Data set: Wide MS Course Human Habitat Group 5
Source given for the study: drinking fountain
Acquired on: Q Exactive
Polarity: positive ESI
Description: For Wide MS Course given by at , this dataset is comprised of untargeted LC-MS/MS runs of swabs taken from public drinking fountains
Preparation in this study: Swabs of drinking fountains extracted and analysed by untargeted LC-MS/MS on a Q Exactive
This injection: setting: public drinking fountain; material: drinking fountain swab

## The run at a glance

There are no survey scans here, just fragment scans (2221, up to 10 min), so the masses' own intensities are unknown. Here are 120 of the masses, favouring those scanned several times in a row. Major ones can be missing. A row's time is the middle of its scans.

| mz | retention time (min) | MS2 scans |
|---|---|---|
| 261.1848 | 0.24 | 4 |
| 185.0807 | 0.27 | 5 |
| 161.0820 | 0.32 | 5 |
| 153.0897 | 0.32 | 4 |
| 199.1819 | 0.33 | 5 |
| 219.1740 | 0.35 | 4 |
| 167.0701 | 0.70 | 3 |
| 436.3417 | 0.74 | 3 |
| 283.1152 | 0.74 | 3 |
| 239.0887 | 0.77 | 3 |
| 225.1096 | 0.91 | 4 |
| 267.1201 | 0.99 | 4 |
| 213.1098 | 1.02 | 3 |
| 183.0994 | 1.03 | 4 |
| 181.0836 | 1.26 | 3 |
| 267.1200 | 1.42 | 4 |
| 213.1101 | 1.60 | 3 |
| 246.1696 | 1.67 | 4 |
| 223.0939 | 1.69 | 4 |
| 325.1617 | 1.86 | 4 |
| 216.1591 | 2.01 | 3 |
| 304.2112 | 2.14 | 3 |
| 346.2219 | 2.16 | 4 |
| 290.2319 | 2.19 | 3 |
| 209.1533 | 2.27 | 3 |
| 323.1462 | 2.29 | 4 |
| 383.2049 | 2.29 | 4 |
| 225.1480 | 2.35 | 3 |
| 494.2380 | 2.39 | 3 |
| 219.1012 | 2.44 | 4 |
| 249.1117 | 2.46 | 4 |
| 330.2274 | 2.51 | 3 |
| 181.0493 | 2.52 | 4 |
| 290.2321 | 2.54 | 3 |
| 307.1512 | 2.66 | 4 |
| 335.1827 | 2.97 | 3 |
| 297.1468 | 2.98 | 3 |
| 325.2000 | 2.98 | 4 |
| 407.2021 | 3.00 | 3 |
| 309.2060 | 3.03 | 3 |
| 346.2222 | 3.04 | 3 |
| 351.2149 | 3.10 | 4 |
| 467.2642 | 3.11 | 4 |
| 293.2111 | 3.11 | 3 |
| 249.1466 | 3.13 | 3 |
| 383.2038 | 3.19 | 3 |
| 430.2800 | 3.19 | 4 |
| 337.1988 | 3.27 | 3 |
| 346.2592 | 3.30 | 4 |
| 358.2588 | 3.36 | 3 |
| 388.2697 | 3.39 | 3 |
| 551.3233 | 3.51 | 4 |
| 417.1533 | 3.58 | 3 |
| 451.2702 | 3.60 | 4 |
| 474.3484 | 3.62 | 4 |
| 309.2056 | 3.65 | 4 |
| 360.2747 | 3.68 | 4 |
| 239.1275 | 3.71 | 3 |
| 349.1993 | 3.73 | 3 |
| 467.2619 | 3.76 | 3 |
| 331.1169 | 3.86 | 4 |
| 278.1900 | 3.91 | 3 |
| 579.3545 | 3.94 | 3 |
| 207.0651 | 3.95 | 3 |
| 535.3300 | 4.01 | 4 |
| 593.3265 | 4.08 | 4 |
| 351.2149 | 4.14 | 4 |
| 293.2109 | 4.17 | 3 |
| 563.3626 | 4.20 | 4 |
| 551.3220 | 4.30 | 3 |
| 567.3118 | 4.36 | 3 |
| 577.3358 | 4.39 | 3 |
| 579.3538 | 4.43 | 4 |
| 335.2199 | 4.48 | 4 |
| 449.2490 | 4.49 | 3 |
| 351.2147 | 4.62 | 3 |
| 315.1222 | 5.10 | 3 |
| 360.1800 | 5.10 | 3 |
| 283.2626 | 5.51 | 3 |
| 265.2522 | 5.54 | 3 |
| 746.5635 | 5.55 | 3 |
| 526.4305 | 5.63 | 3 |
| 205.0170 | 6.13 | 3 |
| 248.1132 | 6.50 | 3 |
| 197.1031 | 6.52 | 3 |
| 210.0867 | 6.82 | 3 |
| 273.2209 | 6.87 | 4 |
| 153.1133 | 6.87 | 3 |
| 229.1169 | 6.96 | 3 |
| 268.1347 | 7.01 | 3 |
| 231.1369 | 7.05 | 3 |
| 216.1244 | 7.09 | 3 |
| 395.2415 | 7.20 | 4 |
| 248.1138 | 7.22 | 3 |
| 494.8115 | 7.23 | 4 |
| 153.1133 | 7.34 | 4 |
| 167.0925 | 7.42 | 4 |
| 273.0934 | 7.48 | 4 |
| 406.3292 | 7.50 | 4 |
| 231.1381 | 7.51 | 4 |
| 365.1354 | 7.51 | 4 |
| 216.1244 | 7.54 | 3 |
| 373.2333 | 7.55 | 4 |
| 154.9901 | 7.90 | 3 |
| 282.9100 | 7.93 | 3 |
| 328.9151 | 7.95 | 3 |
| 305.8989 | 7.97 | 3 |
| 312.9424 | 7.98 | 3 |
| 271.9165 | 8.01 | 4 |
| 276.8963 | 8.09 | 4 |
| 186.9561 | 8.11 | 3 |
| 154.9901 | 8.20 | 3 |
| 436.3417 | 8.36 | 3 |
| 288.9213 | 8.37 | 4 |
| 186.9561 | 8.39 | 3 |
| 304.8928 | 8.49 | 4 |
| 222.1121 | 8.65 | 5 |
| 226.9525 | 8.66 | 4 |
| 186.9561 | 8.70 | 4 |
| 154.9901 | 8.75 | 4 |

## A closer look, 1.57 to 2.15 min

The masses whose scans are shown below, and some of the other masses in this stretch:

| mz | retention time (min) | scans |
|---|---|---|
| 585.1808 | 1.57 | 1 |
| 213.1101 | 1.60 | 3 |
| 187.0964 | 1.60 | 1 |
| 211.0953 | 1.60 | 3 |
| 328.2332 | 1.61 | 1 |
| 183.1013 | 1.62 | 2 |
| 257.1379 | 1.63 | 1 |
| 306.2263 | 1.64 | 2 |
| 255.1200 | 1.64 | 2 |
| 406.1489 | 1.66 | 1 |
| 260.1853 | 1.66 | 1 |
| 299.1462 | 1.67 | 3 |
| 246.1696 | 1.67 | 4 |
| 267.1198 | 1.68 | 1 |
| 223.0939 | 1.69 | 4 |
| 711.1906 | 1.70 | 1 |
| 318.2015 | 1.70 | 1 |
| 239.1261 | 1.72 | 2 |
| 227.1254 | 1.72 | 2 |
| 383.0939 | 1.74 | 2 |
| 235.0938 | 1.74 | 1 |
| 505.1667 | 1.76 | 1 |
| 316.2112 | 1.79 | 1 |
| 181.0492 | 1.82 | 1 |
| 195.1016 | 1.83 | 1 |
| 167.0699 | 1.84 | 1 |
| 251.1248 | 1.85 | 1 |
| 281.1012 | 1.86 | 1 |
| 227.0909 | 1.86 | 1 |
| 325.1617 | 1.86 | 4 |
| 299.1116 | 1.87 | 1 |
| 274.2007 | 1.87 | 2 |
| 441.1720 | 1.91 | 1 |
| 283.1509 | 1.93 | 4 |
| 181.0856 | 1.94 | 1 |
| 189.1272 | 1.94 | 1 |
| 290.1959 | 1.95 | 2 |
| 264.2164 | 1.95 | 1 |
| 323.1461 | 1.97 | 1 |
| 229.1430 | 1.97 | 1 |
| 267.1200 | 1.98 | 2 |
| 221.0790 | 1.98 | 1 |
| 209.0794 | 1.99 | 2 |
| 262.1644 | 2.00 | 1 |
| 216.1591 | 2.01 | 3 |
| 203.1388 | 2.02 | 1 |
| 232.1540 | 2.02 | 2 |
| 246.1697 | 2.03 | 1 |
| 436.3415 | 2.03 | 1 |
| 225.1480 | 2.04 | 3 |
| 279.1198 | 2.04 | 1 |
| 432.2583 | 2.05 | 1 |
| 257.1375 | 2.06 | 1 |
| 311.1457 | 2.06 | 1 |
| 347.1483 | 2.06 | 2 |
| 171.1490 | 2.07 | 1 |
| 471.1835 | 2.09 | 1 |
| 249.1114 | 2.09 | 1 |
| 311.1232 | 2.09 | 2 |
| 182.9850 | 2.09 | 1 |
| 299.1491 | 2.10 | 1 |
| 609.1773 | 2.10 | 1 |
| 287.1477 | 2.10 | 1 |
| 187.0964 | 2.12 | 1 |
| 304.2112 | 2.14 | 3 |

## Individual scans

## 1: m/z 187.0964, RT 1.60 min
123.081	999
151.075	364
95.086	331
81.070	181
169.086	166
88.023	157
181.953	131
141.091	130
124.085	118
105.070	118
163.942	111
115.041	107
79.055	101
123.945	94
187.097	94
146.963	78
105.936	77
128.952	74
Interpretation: C9H15O4+; most likely C9H14O4 as [M+H]+. No structure assigned.
Annotated peaks: 79.055 C6H7+; 81.070 C6H9+; 95.086 C7H11+; 105.070 C8H9+; 141.091 C8H13O2+; 151.075 C9H11O2+; 169.086 C9H13O3+; 187.097 C9H15O4+ precursor

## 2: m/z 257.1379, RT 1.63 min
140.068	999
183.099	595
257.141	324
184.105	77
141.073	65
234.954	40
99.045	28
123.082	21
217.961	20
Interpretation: Best ion formula, uncertain: C13H21O5+. This ion alone may not settle the call. Much of the strong signal is not assigned to this ion.

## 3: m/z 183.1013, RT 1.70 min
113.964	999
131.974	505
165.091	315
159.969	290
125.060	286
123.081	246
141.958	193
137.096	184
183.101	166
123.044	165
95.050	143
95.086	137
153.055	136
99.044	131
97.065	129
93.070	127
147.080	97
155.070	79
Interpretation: C10H15O3+; most likely C10H14O3 as [M+H]+. No structure assigned.
Annotated peaks: 93.070 C7H9+; 95.050 C6H7O+; 95.086 C7H11+; 97.065 C6H9O+; 99.044 C5H7O2+; 123.044 C7H7O2+; 125.060 C7H9O2+; 137.096 C9H13O+; 147.080 C10H11O+; 153.055 C8H9O3+; 155.070 C8H11O3+; 165.091 C10H13O2+; 183.101 C10H15O3+ precursor

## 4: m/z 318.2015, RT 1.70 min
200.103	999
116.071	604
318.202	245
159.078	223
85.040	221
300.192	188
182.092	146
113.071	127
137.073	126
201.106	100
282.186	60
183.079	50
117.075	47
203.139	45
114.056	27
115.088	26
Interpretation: Best ion formula, uncertain: C14H28N3O5+.
Annotated peaks: 85.040 C3H5N2O+; 113.071 C5H9N2O+; 116.071 C5H10NO2+; 159.078 C9H9N3+•; 200.103 C8H14N3O3+; 203.139 C9H19N2O3+; 300.192 C14H26N3O4+; 318.202 C14H28N3O5+ precursor

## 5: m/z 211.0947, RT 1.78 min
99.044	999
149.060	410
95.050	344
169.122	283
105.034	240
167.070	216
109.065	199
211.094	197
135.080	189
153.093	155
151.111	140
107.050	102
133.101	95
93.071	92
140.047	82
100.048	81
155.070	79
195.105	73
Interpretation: Best ion formula, uncertain: C9H16NaO4+. The call may need more than this one scan.
Annotated peaks: 95.050 C6H7O+; 99.044 C5H7O2+; 105.034 C7H5O+; 107.050 C7H7O+; 109.065 C7H9O+; 135.080 C9H11O+; 155.070 C8H11O3+; 211.094 C9H16NaO4+ precursor

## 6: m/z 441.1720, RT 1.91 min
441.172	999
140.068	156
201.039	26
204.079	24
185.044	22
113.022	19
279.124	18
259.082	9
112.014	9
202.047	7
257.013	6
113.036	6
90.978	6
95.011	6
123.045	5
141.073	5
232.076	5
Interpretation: Ion formula C19H30NaO10+; adduct and structure open.

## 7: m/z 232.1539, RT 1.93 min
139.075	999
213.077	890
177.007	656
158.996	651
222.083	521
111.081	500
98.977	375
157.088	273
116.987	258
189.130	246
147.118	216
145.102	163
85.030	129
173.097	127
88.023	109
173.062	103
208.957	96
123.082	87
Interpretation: Best ion formula, uncertain: C11H22NO4+. Much of the strong signal is not assigned to this ion.

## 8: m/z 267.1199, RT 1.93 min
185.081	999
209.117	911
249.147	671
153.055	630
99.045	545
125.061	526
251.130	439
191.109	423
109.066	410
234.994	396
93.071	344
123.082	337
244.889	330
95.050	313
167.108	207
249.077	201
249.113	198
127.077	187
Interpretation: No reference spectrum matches. No formula scored well.

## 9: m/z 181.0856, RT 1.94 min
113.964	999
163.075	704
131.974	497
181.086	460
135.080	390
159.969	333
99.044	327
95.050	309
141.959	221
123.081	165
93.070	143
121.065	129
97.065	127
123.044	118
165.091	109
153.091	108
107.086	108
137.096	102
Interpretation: Ion formula C10H13O3+; adduct and structure open.
Annotated peaks: 93.070 C7H9+; 95.050 C6H7O+; 97.065 C6H9O+; 99.044 C5H7O2+; 107.086 C8H11+; 121.065 C8H9O+; 123.044 C7H7O2+; 135.080 C9H11O+; 137.096 C9H13O+; 153.091 C9H13O2+; 163.075 C10H11O2+; 181.086 C10H13O3+ precursor

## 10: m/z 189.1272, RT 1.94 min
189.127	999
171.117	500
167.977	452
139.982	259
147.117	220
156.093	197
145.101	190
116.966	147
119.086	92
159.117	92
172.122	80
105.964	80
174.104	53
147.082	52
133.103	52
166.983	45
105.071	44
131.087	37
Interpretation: Ion formula C13H17O+; adduct and structure open. This scan alone may not settle the call.
Annotated peaks: 119.086 C9H11+; 145.101 C11H13+; 147.117 C11H15+; 156.093 C12H12+•; 159.117 C12H15+; 171.117 C13H15+; 174.104 C12H14O+•; 189.127 C13H17O+ precursor

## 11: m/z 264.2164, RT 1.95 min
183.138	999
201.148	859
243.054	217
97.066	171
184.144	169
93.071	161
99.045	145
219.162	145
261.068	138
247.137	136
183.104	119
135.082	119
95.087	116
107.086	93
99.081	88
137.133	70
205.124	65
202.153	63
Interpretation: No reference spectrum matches. Ranked ion formulas (unconfirmed): C13H30NO4+, score 0.15.

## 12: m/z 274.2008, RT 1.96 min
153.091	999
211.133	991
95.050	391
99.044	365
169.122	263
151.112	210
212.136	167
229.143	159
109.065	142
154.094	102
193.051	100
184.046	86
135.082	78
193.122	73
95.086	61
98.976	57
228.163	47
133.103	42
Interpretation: C14H28NO4+; most likely C14H24O4 as [M+NH4]+. No structure assigned.
Annotated peaks: 95.050 C6H7O+; 95.086 C7H11+; 99.044 C5H7O2+; 109.065 C7H9O+; 169.122 C10H17O2+; 193.122 C12H17O2+; 211.133 C12H19O3+; 229.143 C12H21O4+

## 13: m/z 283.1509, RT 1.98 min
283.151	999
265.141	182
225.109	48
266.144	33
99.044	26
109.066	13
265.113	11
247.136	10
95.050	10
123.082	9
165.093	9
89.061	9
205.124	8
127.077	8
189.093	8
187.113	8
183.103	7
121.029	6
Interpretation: Best ion formula, uncertain: C13H24NaO5+. This scan alone may not settle the call.
Annotated peaks: 99.044 C5H7O2+; 225.109 C10H18NaO4+; 265.141 C13H22NaO4+; 283.151 C13H24NaO5+ precursor

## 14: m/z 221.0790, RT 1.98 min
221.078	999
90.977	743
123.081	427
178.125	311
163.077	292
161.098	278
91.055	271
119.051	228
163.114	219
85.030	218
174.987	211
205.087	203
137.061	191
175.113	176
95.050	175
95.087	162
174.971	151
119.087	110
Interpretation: Best ion formula, uncertain: C10H14NaO4+. This scan alone may not settle the call.

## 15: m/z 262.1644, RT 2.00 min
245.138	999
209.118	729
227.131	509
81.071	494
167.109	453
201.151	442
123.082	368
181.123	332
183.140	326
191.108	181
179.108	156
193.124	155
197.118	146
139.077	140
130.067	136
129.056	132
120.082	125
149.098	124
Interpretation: C12H24NO5+; most likely C12H20O5 as [M+NH4]+. No structure assigned.

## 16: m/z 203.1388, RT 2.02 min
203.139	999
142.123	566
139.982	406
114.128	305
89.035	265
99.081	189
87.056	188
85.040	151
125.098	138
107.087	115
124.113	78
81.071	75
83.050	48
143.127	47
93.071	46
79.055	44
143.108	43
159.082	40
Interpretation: Ion formula C9H19N2O3+; adduct and structure open. This scan alone may not settle the call.
Annotated peaks: 85.040 C3H5N2O+; 87.056 C3H7N2O+; 89.035 C2H5N2O2+; 93.071 C7H9+; 99.081 C6H11O+; 114.128 C7H16N+; 142.123 C8H16NO+; 203.139 C9H19N2O3+ precursor

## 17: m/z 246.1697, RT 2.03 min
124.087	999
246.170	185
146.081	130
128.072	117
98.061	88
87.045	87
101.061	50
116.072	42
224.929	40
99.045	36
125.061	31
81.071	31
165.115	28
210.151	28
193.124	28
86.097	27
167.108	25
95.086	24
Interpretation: Best ion formula, uncertain: C12H24NO4+.

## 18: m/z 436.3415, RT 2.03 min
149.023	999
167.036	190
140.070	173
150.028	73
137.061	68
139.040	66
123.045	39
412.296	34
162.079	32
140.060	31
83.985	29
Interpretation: Best ion formula, uncertain: C26H46NO4+. Likely class: Benzene and substituted derivatives.
Annotated peaks: 137.061 C8H9O2+; 139.040 C7H7O3+; 140.070 C7H10NO2+; 149.023 C8H5O3+

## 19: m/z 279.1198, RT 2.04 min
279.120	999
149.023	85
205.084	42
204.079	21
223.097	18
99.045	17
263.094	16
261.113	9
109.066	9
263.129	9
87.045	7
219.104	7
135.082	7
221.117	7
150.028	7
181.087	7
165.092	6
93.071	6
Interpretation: Best ion formula, uncertain: C13H20NaO5+.
Annotated peaks: 93.071 C7H9+; 149.023 C8H5O3+; 181.087 C10H13O3+; 205.084 C10H14NaO3+; 221.117 C13H17O3+; 223.097 C12H15O4+; 279.120 C13H20NaO5+ precursor

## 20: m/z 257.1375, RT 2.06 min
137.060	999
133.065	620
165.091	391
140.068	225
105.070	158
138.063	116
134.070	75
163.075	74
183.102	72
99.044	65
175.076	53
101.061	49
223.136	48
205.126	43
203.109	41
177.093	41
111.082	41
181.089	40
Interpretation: Best ion formula, uncertain: C13H21O5+.
Annotated peaks: 99.044 C5H7O2+; 105.070 C8H9+; 133.065 C9H9O+; 137.060 C8H9O2+; 163.075 C10H11O2+; 165.091 C10H13O2+; 175.076 C11H11O2+; 183.102 C10H15O3+
Ranked candidates for C13H20O5 [M+H]+: 2-[4-(3-Hydroxypropyl)-2-methoxyphenoxy]-1,3-propanediol, COc1cc(CCCO)ccc1OC(CO)CO, p=0.42; something else, p=0.58

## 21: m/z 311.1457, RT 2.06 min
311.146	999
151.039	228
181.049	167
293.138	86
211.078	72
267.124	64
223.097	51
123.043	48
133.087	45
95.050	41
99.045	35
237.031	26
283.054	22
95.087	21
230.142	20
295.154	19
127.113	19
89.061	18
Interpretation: Best ion formula, uncertain: C14H24NaO6+. This ion alone may not settle the call.

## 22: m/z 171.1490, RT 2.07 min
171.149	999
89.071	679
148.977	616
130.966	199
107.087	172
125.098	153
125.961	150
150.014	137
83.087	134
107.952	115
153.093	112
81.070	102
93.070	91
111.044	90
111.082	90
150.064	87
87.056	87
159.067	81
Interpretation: C9H19N2O+; most likely C9H18N2O as [M+H]+. No structure assigned.

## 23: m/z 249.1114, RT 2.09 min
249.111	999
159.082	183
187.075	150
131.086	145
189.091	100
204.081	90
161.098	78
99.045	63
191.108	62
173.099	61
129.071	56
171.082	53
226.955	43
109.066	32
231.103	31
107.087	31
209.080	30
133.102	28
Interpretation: Ion formula C14H17O4+; adduct and structure open. This scan alone may not settle the call.

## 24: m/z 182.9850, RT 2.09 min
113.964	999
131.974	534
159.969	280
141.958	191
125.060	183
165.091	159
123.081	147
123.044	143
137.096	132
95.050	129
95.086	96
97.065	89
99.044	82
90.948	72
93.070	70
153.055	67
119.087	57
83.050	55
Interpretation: Probably not a sample metabolite as such: iron adduct ion, FeC5H7N2O2+. This scan alone may not settle the call.

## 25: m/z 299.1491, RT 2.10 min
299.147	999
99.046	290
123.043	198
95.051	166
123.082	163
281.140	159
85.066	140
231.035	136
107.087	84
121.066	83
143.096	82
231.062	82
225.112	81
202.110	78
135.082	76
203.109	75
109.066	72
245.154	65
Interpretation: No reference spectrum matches. No formula scored well. Neutral losses: H2O to 281.140.

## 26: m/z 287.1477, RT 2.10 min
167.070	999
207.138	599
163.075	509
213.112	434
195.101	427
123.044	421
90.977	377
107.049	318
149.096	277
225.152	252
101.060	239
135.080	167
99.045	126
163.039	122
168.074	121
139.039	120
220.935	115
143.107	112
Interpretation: C14H23O6+; most likely C14H22O6 as [M+H]+. No structure assigned.
Annotated peaks: 99.045 C5H7O2+; 101.060 C5H9O2+; 107.049 C7H7O+; 123.044 C7H7O2+; 135.080 C9H11O+; 139.039 C7H7O3+; 143.107 C8H15O2+; 149.096 C10H13O+; 167.070 C9H11O3+; 195.101 C11H15O3+; 207.138 C13H19O2+; 213.112 C11H17O4+
Ranked candidates for C14H22O6 [M+H]+: COc1cc(CCCO)cc(OC)c1OC(CO)CO, p=0.14; something else, p=0.86

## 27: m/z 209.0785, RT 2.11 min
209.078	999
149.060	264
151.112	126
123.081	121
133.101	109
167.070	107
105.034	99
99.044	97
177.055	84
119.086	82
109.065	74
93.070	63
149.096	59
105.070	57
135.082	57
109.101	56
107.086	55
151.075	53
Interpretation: C9H14NaO4+; most likely C9H14O4 as [M+Na]+. No structure assigned. This ion alone may not settle the call.
Annotated peaks: 93.070 C7H9+; 99.044 C5H7O2+; 105.034 C7H5O+; 105.070 C8H9+; 107.086 C8H11+; 109.065 C7H9O+; 149.060 C9H9O2+; 151.075 C9H11O2+; 167.070 C9H11O3+; 209.078 C9H14NaO4+ precursor

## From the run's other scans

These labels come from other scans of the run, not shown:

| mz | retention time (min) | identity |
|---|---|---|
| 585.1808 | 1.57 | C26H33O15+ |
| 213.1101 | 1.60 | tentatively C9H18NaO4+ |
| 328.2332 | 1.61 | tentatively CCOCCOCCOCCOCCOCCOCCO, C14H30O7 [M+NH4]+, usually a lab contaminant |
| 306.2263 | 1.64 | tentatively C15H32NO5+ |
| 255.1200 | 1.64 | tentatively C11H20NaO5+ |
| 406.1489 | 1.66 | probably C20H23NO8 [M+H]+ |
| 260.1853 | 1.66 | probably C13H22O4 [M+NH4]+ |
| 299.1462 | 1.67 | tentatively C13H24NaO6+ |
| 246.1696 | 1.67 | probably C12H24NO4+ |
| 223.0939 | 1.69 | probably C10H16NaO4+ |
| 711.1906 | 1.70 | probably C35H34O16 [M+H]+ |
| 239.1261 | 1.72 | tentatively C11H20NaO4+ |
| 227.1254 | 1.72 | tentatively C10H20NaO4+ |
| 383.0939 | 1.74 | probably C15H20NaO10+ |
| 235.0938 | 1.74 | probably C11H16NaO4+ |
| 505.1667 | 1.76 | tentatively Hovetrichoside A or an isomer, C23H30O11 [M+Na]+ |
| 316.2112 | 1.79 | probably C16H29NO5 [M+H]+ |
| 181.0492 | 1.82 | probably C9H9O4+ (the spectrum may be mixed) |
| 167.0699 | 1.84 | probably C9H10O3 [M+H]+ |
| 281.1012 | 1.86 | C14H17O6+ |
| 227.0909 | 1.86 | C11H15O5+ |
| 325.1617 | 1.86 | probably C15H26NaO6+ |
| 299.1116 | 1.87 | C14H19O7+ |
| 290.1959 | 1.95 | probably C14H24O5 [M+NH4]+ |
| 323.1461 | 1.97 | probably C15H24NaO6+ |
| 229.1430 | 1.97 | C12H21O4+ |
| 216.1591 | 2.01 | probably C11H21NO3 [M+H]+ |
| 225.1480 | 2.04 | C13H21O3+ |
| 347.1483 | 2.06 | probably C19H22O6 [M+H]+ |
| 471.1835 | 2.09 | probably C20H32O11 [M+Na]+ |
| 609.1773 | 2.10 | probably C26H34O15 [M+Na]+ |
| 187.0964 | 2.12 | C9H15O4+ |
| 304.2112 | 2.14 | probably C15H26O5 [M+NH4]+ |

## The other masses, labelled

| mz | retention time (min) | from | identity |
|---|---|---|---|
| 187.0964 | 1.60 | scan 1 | probably C9H14O4 [M+H]+ |
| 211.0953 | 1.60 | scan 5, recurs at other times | tentatively C9H16NaO4+ (perhaps background, or a peak's tail) |
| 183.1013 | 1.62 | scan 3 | probably C10H14O3 [M+H]+ |
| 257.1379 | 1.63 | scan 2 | tentatively C13H21O5+ (the spectrum may be mixed) |
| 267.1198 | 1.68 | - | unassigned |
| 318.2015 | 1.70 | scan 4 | tentatively C14H28N3O5+ |
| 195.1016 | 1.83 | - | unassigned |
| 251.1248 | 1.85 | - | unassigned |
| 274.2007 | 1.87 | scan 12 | probably C14H24O4 [M+NH4]+ |
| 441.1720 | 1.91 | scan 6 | probably C19H30NaO10+ |
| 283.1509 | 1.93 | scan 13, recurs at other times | tentatively C13H24NaO5+ (perhaps background, or a peak's tail) |
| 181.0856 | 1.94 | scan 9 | C10H13O3+ |
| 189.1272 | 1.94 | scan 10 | probably C13H17O+ |
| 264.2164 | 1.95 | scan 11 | unassigned |
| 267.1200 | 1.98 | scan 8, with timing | probably [M+Na]+ of the molecule that gives 262.1644 (C12H20O5) |
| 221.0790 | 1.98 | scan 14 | tentatively C10H14NaO4+ |
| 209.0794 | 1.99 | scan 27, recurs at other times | probably C9H14O4 [M+Na]+ (perhaps background, or a peak's tail) |
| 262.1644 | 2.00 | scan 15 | probably C12H20O5 [M+NH4]+ |
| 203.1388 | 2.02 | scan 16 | probably C9H19N2O3+ |
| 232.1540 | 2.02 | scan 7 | tentatively C11H22NO4+ (the spectrum may be mixed) |
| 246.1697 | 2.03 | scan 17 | tentatively C12H24NO4+ |
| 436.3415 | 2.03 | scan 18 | tentatively C26H46NO4+ |
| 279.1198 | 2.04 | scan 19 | tentatively C13H20NaO5+ |
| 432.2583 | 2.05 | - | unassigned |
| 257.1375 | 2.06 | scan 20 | tentatively C13H21O5+ |
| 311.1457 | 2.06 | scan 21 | tentatively C14H24NaO6+ |
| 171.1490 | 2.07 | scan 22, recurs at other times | probably C9H18N2O [M+H]+ (perhaps background, or a peak's tail) |
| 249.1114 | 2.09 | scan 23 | probably C14H17O4+ |
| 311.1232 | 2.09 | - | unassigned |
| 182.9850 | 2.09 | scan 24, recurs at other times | probably an iron adduct ion (perhaps background, or a peak's tail) |
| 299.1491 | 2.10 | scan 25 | unassigned |
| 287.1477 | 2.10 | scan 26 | probably C14H22O6 [M+H]+ |

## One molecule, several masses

- At 2.00 min, 2 masses probably come from one molecule, C12H20O5: 262.1644 [M+NH4]+ and 267.1200 [M+Na]+.